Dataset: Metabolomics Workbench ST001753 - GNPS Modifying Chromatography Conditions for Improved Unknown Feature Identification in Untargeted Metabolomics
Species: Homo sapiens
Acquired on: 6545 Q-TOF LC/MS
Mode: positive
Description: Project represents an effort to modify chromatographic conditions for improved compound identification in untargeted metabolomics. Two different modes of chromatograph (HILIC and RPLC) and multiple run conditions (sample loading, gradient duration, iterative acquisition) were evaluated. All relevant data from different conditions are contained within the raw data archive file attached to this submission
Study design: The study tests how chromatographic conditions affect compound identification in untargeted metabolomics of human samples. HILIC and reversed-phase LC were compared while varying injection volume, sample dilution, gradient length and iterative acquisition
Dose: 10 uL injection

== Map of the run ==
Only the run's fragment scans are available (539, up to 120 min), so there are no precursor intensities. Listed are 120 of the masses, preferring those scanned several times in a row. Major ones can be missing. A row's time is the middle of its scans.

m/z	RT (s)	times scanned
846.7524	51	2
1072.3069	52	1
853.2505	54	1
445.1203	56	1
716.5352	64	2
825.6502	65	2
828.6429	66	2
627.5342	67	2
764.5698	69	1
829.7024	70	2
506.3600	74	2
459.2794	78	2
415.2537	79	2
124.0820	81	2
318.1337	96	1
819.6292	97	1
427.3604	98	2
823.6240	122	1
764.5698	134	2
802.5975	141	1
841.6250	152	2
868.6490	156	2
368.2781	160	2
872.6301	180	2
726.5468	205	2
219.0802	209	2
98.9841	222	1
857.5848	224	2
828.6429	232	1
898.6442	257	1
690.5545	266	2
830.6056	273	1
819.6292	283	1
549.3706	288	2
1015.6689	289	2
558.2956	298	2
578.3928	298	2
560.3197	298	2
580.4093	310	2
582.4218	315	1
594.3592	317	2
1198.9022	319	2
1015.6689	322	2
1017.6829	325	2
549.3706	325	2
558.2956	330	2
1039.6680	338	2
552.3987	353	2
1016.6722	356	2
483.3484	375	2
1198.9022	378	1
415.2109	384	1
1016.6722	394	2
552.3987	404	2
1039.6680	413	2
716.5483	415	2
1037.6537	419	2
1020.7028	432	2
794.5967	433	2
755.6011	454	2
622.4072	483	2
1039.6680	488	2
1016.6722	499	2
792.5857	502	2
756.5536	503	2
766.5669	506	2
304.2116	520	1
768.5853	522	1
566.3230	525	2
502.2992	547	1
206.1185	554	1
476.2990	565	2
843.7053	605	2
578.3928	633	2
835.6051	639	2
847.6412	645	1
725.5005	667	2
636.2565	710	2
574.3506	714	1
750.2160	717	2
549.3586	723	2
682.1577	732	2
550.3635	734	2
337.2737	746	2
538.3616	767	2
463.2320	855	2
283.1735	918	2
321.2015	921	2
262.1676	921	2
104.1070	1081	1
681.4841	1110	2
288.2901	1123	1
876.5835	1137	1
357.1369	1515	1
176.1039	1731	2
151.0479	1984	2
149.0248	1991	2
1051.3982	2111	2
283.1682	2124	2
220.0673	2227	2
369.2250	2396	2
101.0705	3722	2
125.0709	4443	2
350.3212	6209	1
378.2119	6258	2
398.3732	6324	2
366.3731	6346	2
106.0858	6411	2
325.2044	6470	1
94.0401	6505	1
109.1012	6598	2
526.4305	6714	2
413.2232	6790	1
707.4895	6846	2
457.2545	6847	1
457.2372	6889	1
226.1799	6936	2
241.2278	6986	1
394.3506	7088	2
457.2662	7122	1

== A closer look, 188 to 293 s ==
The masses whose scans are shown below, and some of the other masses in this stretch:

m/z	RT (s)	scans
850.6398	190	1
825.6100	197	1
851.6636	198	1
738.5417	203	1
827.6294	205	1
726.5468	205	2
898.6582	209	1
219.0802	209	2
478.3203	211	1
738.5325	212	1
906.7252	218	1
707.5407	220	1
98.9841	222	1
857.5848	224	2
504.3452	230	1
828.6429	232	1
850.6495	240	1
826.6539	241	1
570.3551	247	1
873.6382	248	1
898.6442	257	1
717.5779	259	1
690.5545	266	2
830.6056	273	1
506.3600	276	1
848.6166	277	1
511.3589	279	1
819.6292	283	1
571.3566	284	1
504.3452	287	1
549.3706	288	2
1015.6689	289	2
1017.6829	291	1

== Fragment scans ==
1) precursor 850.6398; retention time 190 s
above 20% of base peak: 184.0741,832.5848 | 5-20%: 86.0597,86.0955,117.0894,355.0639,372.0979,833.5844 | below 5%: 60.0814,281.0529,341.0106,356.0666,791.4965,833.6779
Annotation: Fragments with one fitting formula: 86.0955 C5H12N+, 86.0597 C4H8NO+.

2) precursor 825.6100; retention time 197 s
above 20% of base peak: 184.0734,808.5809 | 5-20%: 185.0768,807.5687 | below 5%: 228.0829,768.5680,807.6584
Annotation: C46H86N2O8P+; most likely C46H82NO8P as [M+NH4]+. No structure assigned. (p = 0.95). Likely class: Glycerophospholipids.
Peaks: 808.5809 = C46H83NO8P+ loss of NH3 | 184.0734 = C5H15NO4P+

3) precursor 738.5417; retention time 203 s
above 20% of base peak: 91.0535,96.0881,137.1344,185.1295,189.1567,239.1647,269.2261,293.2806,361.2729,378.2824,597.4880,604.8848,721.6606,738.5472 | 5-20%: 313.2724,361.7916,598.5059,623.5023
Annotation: Tentative composition C42H77NO7P+.

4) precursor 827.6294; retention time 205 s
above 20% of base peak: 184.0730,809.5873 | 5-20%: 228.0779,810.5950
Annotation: Tentatively the lipid PC 38:4 (C46H84NO8P, [M+NH4]+). Another ion of the same compound would help confirm this. (p = 0.56).
Peaks: 810.5950 = C46H85NO8P+ loss of NH3 | 809.5873 = C46H84NO8P+• | 228.0779 = C10H15NO3P+ | 184.0730 = C5H15NO4P+

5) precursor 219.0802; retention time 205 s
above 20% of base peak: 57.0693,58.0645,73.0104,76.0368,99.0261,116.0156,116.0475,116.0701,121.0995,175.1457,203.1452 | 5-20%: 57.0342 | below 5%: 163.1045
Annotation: Tentative composition C8H15N2O3S+. (p = 0.64).
Ranked candidates for C8H14N2O3S [M+H]+: CC1(C)NC(C(=O)NCC(=O)O)CS1 (in silico) 0.12 | other 0.88
Peaks: 116.0701 = C5H10NO2+ loss of C3H5NOS | 116.0156 = C4H6NOS+ loss of C4H9NO2 | 99.0261 = C5H7S+ loss of C3H8N2O3 | 73.0104 = C3H5S+ loss of C5H10N2O3 | 58.0645 = C3H8N+ loss of C5H7NO3S | 57.0693 = C4H9+ loss of C4H6N2O3S | 57.0342 = C3H5O+ loss of C5H10N2O2S

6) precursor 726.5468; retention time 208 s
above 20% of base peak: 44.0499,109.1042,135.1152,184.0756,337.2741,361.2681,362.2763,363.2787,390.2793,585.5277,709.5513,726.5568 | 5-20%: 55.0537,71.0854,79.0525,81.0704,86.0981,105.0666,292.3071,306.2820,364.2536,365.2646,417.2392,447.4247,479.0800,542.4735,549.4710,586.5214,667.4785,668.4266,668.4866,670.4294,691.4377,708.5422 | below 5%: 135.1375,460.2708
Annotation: Neutral losses: C2H8NO4P to 585.5277. Fragments with one fitting formula: 81.0704 C6H9+, 71.0854 C5H11+, 55.0537 C4H7+, 44.0499 C2H6N+.

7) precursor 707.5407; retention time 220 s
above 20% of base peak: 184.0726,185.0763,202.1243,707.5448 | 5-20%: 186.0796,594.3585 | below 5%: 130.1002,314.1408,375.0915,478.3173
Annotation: Likely the lipid PC 30:0 (C38H76NO8P, [M+H]+). The selected precursor is its M+1 isotope peak. (p = 0.81)

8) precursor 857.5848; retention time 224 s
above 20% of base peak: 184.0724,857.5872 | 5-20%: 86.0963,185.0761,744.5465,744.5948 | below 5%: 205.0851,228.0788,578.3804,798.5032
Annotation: C50H83NO8P+; most likely C50H82NO8P as [M+H]+. No structure assigned. The selected precursor is its M+1 isotope peak. (p = 0.75)

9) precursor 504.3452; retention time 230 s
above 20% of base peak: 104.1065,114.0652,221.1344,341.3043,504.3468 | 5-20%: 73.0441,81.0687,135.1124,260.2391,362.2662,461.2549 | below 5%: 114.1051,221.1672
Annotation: Tentatively the lipid LPC O-18:3 (C26H50NO6P, [M+H]+).

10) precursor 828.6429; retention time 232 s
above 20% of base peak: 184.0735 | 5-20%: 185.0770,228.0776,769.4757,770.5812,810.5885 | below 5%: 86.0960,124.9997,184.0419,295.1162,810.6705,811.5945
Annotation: Tentative composition C47H91NO8P+.
Peaks: 228.0776 = C10H15NO3P+ | 184.0735 = C5H15NO4P+ | 124.9997 = C2H6O4P+

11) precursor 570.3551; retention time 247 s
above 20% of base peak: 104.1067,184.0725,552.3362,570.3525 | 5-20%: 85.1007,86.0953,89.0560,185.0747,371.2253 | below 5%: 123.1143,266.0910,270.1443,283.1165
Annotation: Fragments are those of a lysophosphatidylcholine. Mass fits LPC 22:5, C30H52NO7P, as [M+H]+.
Peaks: 570.3525 = C30H53NO7P+ precursor | 270.1443 = C10H25NO5P+ | 184.0725 = C5H15NO4P+ | 104.1067 = C5H14NO+ | 86.0953 = C5H12N+ | 85.1007 = C6H13+

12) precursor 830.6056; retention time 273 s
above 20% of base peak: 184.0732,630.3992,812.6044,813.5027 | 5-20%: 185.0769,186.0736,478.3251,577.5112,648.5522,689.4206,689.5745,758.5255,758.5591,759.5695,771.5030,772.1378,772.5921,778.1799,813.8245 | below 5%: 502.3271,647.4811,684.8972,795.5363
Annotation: Tentative composition C49H85NO7P+. Another ion of the same compound would help confirm this. (p = 0.68).
Peaks: 759.5695 = C46H80O6P+ loss of C3H5NO | 758.5591 = C49H77NO3P+ | 630.3992 = C37H59O6P+• | 502.3271 = C26H49NO6P+ | 478.3251 = C24H49NO6P+ | 184.0732 = C5H15NO4P+

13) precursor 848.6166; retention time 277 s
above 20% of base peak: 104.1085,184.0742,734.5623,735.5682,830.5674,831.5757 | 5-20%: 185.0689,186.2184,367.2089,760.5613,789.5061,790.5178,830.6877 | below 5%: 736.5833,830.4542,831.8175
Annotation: Tentative composition C49H87NO8P+. (p = 0.73).
Peaks: 760.5613 = C45H79NO6P+ loss of C4H8O2 | 735.5682 = C44H80O6P+ loss of C5H7NO2 | 734.5623 = C47H77NO3P+ | 185.0689 = C8H11NO4+•

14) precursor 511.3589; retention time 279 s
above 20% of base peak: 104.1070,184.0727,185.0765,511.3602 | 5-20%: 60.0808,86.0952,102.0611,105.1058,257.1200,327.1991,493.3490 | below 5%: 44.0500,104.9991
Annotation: Neutral losses: H2O to 493.3490. Fragments with one fitting formula: 104.1070 C5H14NO+, 86.0952 C5H12N+, 60.0808 C3H10N+. Commonly read as 104.1070 (choline), though other structures fit.

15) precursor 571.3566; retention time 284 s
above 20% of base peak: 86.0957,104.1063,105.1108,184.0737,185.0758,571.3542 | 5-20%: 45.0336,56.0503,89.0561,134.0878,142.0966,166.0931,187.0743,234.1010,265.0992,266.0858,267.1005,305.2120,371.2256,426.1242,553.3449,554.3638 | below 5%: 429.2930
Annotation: Neutral losses: H2O to 553.3449. Fragments with one fitting formula: 104.1063 C5H14NO+, 86.0957 C5H12N+, 56.0503 C3H6N+, 45.0336 C2H5O+. Commonly read as 104.1063 (choline), though other structures fit.

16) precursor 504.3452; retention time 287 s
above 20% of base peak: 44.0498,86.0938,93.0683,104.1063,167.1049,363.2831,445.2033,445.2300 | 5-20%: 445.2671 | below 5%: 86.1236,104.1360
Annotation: Fragments with one fitting formula: 104.1063 C5H14NO+, 44.0498 C2H6N+. Commonly read as 104.1063 (choline), though other structures fit.

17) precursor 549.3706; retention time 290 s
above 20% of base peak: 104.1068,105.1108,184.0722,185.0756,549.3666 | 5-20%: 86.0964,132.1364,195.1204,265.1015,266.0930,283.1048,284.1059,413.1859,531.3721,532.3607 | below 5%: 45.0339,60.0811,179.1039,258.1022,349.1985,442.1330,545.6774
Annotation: Fragments with one fitting formula: 104.1068 C5H14NO+, 86.0964 C5H12N+. Commonly read as 104.1068 (choline), though other structures fit.

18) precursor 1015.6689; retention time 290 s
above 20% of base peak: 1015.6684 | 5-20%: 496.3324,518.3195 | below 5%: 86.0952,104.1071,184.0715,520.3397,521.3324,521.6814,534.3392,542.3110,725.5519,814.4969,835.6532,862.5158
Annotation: Fragments with one fitting formula: 104.1071 C5H14NO+, 86.0952 C5H12N+. Commonly read as 104.1071 (choline), though other structures fit.

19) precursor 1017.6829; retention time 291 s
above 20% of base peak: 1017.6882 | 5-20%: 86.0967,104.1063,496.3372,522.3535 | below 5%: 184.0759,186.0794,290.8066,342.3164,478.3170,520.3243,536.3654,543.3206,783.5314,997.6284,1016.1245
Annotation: Fragments with one fitting formula: 104.1063 C5H14NO+, 86.0967 C5H12N+. Commonly read as 104.1063 (choline), though other structures fit.

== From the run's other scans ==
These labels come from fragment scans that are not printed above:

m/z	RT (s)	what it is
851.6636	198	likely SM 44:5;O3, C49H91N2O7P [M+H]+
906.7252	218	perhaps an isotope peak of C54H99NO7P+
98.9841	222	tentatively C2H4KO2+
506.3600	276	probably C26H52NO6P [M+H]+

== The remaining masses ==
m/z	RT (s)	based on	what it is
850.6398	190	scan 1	not assigned
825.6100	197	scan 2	probably C46H82NO8P [M+NH4]+
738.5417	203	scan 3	tentatively C42H77NO7P+
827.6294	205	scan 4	tentatively PC 38:4, C46H84NO8P [M+NH4]+
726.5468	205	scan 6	not assigned
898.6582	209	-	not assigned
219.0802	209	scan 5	tentatively C8H15N2O3S+
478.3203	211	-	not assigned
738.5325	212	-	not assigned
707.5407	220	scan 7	perhaps an isotope peak of C38H77NO8P+
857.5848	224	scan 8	perhaps an isotope peak of C50H83NO8P+
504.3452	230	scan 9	tentatively LPC O-18:3, C26H50NO6P [M+H]+
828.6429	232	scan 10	tentatively C47H91NO8P+
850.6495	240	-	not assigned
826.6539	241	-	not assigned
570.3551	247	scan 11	LPC 22:5, C30H52NO7P [M+H]+
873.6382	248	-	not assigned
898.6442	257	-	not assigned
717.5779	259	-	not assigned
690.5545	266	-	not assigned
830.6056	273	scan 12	tentatively C49H85NO7P+
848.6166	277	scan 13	tentatively C49H87NO8P+
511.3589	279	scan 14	not assigned
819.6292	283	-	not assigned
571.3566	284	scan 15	not assigned
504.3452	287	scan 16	not assigned
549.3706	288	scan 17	not assigned
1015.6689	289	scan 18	not assigned
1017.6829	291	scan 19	not assigned